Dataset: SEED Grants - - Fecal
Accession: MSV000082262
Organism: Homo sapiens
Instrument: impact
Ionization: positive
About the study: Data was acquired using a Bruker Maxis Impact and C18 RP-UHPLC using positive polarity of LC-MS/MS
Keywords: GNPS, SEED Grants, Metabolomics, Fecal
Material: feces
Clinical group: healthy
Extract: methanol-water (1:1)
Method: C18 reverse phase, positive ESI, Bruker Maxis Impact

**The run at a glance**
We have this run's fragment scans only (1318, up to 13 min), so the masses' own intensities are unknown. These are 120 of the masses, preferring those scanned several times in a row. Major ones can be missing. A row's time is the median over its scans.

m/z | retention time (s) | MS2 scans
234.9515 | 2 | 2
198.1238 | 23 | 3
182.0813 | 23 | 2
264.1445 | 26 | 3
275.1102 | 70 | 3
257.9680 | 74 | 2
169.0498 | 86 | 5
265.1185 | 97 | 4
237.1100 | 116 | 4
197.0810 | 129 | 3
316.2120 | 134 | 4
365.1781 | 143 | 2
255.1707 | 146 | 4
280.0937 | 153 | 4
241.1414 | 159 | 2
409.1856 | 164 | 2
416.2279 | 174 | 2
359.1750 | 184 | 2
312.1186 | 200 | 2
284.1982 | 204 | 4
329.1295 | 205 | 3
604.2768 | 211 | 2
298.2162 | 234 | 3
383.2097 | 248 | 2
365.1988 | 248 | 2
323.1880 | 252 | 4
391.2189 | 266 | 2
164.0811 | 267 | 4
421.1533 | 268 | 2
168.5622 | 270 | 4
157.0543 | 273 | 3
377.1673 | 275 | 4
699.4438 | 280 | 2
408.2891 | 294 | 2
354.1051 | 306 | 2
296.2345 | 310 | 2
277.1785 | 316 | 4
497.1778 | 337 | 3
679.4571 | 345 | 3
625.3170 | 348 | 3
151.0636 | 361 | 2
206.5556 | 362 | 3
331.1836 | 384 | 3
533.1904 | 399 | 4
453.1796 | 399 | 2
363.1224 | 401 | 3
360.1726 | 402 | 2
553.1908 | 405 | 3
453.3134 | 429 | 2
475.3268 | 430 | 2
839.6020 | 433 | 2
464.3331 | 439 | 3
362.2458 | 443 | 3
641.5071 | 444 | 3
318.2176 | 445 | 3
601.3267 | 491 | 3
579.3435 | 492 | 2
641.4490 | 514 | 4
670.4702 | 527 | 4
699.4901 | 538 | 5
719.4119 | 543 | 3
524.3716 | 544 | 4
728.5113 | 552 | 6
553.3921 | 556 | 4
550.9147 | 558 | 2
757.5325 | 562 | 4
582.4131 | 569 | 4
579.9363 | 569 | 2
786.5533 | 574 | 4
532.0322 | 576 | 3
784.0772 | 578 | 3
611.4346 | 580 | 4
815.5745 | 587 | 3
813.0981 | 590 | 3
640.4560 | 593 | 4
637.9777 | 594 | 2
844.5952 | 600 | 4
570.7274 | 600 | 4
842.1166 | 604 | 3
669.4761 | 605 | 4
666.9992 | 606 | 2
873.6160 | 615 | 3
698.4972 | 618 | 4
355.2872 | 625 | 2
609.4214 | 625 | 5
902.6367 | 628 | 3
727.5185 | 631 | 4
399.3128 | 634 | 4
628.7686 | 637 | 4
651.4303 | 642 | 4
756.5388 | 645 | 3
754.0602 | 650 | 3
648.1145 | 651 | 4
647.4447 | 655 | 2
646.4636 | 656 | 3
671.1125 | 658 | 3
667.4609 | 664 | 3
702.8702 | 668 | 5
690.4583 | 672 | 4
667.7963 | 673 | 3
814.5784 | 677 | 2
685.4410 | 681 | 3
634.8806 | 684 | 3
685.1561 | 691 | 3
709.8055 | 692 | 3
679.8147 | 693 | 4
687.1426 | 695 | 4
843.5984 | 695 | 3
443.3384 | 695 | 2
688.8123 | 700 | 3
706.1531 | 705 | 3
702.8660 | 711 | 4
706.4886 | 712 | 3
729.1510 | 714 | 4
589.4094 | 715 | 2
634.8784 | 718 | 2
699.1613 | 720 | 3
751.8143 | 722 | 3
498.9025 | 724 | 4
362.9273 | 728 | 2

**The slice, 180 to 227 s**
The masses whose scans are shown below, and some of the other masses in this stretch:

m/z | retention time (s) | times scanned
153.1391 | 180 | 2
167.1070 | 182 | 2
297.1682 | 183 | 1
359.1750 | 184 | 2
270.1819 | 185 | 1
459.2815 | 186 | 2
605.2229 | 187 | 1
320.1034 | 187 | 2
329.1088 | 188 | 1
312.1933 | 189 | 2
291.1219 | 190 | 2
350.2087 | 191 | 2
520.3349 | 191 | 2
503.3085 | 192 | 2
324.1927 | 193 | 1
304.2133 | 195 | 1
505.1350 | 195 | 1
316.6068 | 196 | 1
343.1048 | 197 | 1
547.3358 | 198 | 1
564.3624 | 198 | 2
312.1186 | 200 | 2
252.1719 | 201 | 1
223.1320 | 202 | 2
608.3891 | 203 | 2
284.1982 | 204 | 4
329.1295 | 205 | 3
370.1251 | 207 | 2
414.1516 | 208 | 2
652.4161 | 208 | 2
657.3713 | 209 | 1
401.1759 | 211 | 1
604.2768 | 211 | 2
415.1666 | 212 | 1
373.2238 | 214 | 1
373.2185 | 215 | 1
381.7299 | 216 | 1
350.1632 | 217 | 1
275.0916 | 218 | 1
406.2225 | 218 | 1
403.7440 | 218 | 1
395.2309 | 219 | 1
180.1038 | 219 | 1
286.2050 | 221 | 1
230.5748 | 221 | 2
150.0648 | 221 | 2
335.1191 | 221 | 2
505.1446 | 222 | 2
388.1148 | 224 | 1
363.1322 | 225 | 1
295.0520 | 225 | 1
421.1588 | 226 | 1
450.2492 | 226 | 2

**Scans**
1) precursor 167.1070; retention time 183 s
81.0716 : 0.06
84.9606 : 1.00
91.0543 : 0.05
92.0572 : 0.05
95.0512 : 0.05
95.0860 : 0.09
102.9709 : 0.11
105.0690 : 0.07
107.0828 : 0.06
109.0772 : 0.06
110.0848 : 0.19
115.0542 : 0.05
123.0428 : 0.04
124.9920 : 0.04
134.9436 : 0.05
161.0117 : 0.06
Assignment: Tentative composition C10H15O2+. This scan alone may not settle the call. Much of the strong signal is not assigned to this ion.

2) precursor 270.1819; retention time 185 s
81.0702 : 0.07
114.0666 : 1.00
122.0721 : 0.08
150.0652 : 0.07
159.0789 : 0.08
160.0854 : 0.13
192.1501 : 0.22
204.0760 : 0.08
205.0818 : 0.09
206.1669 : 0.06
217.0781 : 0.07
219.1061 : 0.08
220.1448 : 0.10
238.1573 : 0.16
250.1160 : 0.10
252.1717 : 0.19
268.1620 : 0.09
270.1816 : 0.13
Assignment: Precursor loses H2O to 252.1717, CH4O to 238.1573. Tentative formulas, best first: C13H24N3O3+ 0.73. If right, neutral C13H23N3O3, [M+H]+. Assuming C13H24N3O3+: peaks explained: 252.1717 C13H22N3O2+, 238.1573 C12H20N3O2+, 220.1448 C12H18N3O+, 206.1669 C12H20N3+, 192.1501 C11H18N3+, 159.0789 C11H11O+, 122.0721 C6H8N3+, 114.0666 C4H8N3O+, 81.0702 C6H9+.

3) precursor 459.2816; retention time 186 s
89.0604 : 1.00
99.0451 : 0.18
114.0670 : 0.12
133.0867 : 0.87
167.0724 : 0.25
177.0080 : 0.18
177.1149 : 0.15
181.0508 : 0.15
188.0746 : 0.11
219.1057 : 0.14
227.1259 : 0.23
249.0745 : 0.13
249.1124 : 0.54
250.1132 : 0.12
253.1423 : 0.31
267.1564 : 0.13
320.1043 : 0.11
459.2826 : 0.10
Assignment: Likely decaethylene glycol, OCCOCCOCCOCCOCCOCCOCCOCCOCCOCCO (C20H42O11, [M+H]+). (p = 0.79).
Structure candidates for C20H42O11 [M+H]+, most likely first:
  decaethylene glycol, OCCOCCOCCOCCOCCOCCOCCOCCOCCOCCO 0.79
  other 0.21
Annotated peaks:
  m/z 89.0604 C4H9O2+
  m/z 99.0451 C5H7O2+
  m/z 133.0867 C6H13O3+
  m/z 167.0724 C9H11O3+
  m/z 181.0508 C9H9O4+
  m/z 227.1259 C12H19O4+
  m/z 249.1124 C14H17O4+
  m/z 459.2826 precursor

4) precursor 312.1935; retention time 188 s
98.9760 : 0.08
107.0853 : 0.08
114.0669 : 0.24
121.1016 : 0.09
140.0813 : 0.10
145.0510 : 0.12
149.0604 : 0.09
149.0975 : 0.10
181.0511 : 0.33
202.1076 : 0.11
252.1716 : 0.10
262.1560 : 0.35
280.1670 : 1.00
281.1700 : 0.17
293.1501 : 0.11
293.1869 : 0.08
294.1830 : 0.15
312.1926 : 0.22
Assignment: Tentative composition C15H26N3O4+. (p = 0.53).
Annotated peaks:
  m/z 107.0853 C8H11+
  m/z 114.0669 C4H8N3O+
  m/z 121.1016 C9H13+
  m/z 140.0813 C6H10N3O+
  m/z 145.0510 C6H9O4+
  m/z 149.0604 C9H9O2+
  m/z 149.0975 C10H13O+
  m/z 181.0511 C9H9O4+
  m/z 202.1076 C9H16NO4+
  m/z 252.1716 C13H22N3O2+
  m/z 262.1560 C14H20N3O2+
  m/z 280.1670 C14H22N3O3+
  m/z 294.1830 C15H24N3O3+
  m/z 312.1926 precursor

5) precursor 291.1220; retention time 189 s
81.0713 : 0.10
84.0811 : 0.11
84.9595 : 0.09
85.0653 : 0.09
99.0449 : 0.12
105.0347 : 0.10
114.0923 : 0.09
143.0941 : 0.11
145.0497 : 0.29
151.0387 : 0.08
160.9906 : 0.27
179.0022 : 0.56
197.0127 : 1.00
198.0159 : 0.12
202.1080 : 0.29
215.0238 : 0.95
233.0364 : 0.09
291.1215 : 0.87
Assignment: Fragments with one fitting formula: 84.0811 C5H10N+, 81.0713 C6H9+.

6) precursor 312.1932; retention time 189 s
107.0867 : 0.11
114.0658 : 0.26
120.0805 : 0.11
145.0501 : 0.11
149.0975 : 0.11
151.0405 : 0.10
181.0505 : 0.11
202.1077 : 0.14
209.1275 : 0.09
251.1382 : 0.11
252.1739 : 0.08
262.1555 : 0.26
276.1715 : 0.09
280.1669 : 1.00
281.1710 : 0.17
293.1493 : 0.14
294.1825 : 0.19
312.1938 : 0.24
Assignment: Tentative composition C15H26N3O4+. (p = 0.53).
Annotated peaks:
  m/z 107.0867 C8H11+
  m/z 114.0658 C4H8N3O+
  m/z 120.0805 C8H10N+
  m/z 145.0501 C6H9O4+
  m/z 149.0975 C10H13O+
  m/z 151.0405 C8H7O3+
  m/z 181.0505 C9H9O4+
  m/z 202.1077 C9H16NO4+
  m/z 209.1275 C11H17N2O2+
  m/z 251.1382 C13H19N2O3+
  m/z 252.1739 C13H22N3O2+
  m/z 262.1555 C14H20N3O2+
  m/z 276.1715 C15H22N3O2+
  m/z 280.1669 C14H22N3O3+
  m/z 294.1825 C15H24N3O3+
  m/z 312.1938 precursor

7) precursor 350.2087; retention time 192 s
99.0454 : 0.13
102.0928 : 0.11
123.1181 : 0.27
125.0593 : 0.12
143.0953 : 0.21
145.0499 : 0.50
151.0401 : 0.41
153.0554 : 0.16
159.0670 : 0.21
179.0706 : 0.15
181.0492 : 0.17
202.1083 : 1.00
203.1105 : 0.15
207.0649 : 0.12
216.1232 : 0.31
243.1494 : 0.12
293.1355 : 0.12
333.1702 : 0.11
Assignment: Fragments with one fitting formula: 123.1181 C9H15+. Tentative formulas, best first: C16H33NO5P+ 0.32; C18H28N3O4+ 0.16.

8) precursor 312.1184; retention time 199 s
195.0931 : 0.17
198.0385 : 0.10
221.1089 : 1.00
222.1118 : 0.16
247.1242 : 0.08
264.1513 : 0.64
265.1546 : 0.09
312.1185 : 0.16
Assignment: Likely 6-piperazin-1-ylbenzo[b][1,4]benzothiazepine 11-oxide, O=S1c2ccccc2N=C(N2CCNCC2)c2ccccc21 (C17H17N3OS, [M+H]+). (p = 0.75).
Structure candidates for C17H17N3OS [M+H]+, most likely first:
  6-piperazin-1-ylbenzo[b][1,4]benzothiazepine 11-oxide, O=S1c2ccccc2N=C(N2CCNCC2)c2ccccc21 0.75
  other 0.25
Annotated peaks:
  m/z 195.0931 C13H11N2+
  m/z 198.0385 C12H8NS+
  m/z 247.1242 C17H15N2+
  m/z 264.1513 C17H18N3+
  m/z 312.1185 precursor

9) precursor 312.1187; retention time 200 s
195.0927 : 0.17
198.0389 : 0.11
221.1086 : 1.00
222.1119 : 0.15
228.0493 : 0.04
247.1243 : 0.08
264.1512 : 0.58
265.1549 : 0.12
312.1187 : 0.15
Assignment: Likely 6-piperazin-1-ylbenzo[b][1,4]benzothiazepine 11-oxide, O=S1c2ccccc2N=C(N2CCNCC2)c2ccccc21 (C17H17N3OS, [M+H]+). (p = 0.76). Likely class: Benzothiazepines.
Structure candidates for C17H17N3OS [M+H]+, most likely first:
  6-piperazin-1-ylbenzo[b][1,4]benzothiazepine 11-oxide, O=S1c2ccccc2N=C(N2CCNCC2)c2ccccc21 0.76
  other 0.24
Annotated peaks:
  m/z 195.0927 C13H11N2+
  m/z 198.0389 C12H8NS+
  m/z 228.0493 C13H10NOS+
  m/z 247.1243 C17H15N2+
  m/z 264.1512 C17H18N3+
  m/z 312.1187 precursor

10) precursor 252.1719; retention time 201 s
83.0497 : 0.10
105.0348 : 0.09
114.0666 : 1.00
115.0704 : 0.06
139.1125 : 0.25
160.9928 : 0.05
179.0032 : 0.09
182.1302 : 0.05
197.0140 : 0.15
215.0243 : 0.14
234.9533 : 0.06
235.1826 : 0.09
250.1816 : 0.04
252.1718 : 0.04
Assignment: Tentative formulas, best first: C13H22N3O2+ 0.11.

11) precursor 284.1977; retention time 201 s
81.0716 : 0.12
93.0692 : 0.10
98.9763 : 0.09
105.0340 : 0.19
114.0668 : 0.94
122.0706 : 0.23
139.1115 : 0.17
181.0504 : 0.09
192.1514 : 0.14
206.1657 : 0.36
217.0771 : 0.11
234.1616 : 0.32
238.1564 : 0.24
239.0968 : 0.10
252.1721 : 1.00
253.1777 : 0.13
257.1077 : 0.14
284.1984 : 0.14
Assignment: Ion C14H26N3O3+, likely [M+H]+ of C14H25N3O3; structure open. This scan alone may not settle the call. (p = 0.90).
Annotated peaks:
  m/z 81.0716 C6H9+
  m/z 93.0692 C7H9+
  m/z 105.0340 C7H5O+
  m/z 114.0668 C4H8N3O+
  m/z 122.0706 C6H8N3+
  m/z 139.1115 C9H15O+
  m/z 206.1657 C12H20N3+
  m/z 234.1616 C13H20N3O+
  m/z 238.1564 C12H20N3O2+
  m/z 252.1721 C13H22N3O2+
  m/z 284.1984 precursor

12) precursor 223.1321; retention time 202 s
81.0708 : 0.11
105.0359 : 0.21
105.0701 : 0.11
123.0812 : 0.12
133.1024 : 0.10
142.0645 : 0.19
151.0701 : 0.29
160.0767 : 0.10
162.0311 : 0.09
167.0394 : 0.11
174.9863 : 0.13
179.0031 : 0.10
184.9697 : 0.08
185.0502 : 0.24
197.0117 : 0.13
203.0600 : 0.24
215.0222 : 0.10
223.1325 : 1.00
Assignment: Ion formula C13H19O3+; adduct and structure open. Possibly formed in the source.

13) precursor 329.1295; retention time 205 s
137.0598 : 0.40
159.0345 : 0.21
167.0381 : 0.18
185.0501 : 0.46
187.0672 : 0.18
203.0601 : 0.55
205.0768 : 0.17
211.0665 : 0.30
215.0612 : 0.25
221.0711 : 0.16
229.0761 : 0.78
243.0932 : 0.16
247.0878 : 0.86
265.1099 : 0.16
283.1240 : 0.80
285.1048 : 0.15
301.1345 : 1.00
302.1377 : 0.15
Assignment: Likely metal adduct ion. This scan alone may not settle the call. (p = 0.71)

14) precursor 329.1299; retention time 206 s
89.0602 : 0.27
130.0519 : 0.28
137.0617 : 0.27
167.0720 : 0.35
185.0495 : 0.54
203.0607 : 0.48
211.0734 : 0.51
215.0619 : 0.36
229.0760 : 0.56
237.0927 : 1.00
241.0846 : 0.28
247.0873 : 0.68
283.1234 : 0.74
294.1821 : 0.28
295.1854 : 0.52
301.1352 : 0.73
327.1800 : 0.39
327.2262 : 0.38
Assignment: Precursor loses CO to 301.1352, CH2O2 to 283.1234. Fragments with one fitting formula: 89.0602 C4H9O2+. Often a marker: 89.0602 (polyethylene glycol unit); isomers are possible.

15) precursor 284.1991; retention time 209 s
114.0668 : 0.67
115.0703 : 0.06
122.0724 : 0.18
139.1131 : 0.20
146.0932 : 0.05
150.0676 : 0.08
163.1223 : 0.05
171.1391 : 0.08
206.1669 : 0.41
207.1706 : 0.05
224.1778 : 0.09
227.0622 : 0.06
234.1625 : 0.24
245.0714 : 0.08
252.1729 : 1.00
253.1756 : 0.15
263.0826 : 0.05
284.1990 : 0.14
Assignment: Ion C14H26N3O3+, likely [M+H]+ of C14H25N3O3; structure open. (p = 0.94).
Annotated peaks:
  m/z 114.0668 C4H8N3O+
  m/z 122.0724 C6H8N3+
  m/z 139.1131 C9H15O+
  m/z 146.0932 C5H12N3O2+
  m/z 150.0676 C7H8N3O+
  m/z 163.1223 C10H15N2+
  m/z 171.1391 C10H19O2+
  m/z 206.1669 C12H20N3+
  m/z 224.1778 C12H22N3O+
  m/z 234.1625 C13H20N3O+
  m/z 252.1729 C13H22N3O2+
  m/z 284.1990 precursor

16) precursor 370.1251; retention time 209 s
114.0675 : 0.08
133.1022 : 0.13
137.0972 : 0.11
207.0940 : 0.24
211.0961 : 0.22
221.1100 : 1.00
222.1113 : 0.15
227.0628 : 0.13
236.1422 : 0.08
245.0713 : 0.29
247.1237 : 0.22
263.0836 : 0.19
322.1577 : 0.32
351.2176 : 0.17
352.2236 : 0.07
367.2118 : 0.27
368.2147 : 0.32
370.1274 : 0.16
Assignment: Tentative composition C19H20N3O3S+. This scan alone may not settle the call.

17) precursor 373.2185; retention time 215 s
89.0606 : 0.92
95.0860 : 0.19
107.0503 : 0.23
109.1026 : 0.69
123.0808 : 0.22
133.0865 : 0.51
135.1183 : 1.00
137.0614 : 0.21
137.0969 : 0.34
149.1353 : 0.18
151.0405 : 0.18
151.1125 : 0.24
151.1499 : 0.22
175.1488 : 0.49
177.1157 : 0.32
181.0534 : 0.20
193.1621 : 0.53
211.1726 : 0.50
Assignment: Ion C19H33O7+, likely [M+H]+ of C19H32O7; structure open. (p = 0.90). Likely class: Fatty Acyls. This scan alone may not settle the call.
Structure candidates for C19H32O7 [M+H]+, most likely first:
  CC1=CC(=O)CC(C)(C)C1CCC(C)OC1OC(CO)C(O)C(O)C1O 0.11
  other 0.89
Annotated peaks:
  m/z 89.0606 C4H9O2+
  m/z 95.0860 C7H11+
  m/z 107.0503 C7H7O+
  m/z 109.1026 C8H13+
  m/z 123.0808 C8H11O+
  m/z 133.0865 C6H13O3+
  m/z 135.1183 C10H15+
  m/z 137.0614 C8H9O2+
  m/z 137.0969 C9H13O+
  m/z 151.0405 C8H7O3+
  m/z 151.1125 C10H15O+
  m/z 151.1499 C11H19+
  m/z 175.1488 C13H19+

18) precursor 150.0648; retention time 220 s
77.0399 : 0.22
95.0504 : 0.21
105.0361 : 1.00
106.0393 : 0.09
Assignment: Tentative composition C7H8N3O+. This scan alone may not settle the call. Much of the strong signal is not assigned to this ion.

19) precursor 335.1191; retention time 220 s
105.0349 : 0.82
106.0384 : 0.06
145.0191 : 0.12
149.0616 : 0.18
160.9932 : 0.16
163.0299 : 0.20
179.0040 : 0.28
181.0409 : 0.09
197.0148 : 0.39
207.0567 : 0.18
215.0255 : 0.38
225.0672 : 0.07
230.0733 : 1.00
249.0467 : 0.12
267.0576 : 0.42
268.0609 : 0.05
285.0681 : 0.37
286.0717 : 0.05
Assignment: Likely metal adduct ion. (p = 0.66)

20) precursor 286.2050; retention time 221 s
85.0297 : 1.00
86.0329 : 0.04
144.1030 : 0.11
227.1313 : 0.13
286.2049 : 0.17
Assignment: Precursor loses C3H9N to 227.1313. Fragments with one fitting formula: 85.0297 C4H5O2+.

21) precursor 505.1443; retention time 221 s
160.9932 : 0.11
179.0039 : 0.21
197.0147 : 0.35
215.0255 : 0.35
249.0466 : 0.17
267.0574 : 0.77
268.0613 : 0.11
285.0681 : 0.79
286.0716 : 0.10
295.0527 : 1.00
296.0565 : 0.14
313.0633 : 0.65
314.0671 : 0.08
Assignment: Likely iron adduct ion: FeC17H34N2O10Na+. (p = 0.68)

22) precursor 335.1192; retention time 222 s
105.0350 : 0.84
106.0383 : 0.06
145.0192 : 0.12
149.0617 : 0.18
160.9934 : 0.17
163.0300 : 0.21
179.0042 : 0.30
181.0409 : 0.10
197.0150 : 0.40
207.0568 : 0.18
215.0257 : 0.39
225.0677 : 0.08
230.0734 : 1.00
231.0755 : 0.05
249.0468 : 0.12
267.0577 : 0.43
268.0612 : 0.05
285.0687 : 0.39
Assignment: Likely metal adduct ion. (p = 0.66)

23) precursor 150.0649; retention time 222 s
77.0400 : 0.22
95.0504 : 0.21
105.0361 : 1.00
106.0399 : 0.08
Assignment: Tentative composition C7H8N3O+. This scan alone may not settle the call. Much of the strong signal is not assigned to this ion.

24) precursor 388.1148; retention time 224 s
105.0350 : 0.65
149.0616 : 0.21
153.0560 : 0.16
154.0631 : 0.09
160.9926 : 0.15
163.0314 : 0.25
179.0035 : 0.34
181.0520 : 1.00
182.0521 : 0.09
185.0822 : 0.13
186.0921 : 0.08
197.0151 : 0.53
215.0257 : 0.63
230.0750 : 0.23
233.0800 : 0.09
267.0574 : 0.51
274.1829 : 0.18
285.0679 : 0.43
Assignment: Tentative formulas, best first: C19H22N3O2S2+ 0.16.

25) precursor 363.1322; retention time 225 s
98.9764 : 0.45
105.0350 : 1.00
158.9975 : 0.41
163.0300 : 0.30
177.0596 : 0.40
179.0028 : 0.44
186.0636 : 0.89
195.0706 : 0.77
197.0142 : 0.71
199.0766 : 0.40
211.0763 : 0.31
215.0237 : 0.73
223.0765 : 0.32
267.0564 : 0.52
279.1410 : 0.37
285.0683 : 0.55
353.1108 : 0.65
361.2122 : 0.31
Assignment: Likely calcium adduct ion: CaC18H27O3S+. (p = 0.61)

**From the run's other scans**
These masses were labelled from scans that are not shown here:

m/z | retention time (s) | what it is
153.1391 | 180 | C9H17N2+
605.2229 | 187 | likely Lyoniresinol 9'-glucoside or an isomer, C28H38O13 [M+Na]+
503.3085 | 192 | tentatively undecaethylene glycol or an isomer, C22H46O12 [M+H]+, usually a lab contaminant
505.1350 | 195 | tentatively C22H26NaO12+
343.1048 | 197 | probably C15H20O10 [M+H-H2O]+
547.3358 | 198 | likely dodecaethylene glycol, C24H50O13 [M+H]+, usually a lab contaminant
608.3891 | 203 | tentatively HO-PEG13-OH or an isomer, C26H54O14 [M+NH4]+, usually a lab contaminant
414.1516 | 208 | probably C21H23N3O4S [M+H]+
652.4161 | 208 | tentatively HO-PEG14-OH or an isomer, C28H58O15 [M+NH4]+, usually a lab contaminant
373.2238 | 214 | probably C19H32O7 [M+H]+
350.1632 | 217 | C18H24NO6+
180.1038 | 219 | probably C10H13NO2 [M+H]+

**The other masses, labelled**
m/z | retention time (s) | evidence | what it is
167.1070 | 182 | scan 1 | tentatively C10H15O2+ (the spectrum may be mixed)
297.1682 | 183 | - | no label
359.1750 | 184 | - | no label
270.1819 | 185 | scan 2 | no label
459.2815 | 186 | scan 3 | likely decaethylene glycol, C20H42O11 [M+H]+, usually a lab contaminant
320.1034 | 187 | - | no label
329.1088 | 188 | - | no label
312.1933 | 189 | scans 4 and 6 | tentatively C15H26N3O4+
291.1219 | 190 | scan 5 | no label
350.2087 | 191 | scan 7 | no label
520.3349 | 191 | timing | probably [M+NH4]+ of the molecule that gives 503.3085 (tentatively undecaethylene glycol or an isomer), usually a lab contaminant
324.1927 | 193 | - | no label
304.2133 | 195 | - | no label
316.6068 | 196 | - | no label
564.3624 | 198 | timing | probably [M+NH4]+ of the molecule that gives 547.3358 (likely dodecaethylene glycol), usually a lab contaminant
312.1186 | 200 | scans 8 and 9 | likely 6-piperazin-1-ylbenzo[b][1,4]benzothiazepine 11-oxide, C17H17N3OS [M+H]+
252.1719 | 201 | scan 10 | no label
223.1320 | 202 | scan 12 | probably C13H19O3+
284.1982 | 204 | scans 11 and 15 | probably C14H25N3O3 [M+H]+
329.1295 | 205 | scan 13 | probably a metal adduct ion
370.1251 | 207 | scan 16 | tentatively C19H20N3O3S+
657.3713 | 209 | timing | probably [M+Na]+ of the molecule that gives 652.4161 (tentatively HO-PEG14-OH or an isomer), usually a lab contaminant
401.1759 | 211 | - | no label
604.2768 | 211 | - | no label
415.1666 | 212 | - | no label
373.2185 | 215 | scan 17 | probably C19H32O7 [M+H]+
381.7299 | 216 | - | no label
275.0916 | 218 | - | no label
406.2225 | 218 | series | probably a PEG-type polymer or detergent, in a series with steps of C2H4O
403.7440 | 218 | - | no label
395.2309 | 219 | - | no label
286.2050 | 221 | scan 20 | no label
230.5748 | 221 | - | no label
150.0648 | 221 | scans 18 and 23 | tentatively C7H8N3O+ (the spectrum may be mixed)
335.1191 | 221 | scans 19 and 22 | probably a metal adduct ion
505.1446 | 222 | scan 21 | probably an iron adduct ion
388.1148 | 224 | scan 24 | no label
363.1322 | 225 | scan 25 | probably a calcium adduct ion
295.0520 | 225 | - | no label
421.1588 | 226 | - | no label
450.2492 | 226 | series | probably a PEG-type polymer or detergent, in a series with steps of C2H4O

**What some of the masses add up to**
- At 192 s, 2 masses probably come from one molecule, tentatively undecaethylene glycol or an isomer (C22H46O12), usually a lab contaminant: 503.3085 [M+H]+ and 520.3349 [M+NH4]+.
- At 198 s, 2 masses probably come from one molecule, likely dodecaethylene glycol (C24H50O13), usually a lab contaminant: 547.3358 [M+H]+ and 564.3624 [M+NH4]+.
- At 208 s, 2 masses probably come from one molecule, tentatively HO-PEG14-OH or an isomer (C28H58O15), usually a lab contaminant: 652.4161 [M+NH4]+ and 657.3713 [M+Na]+.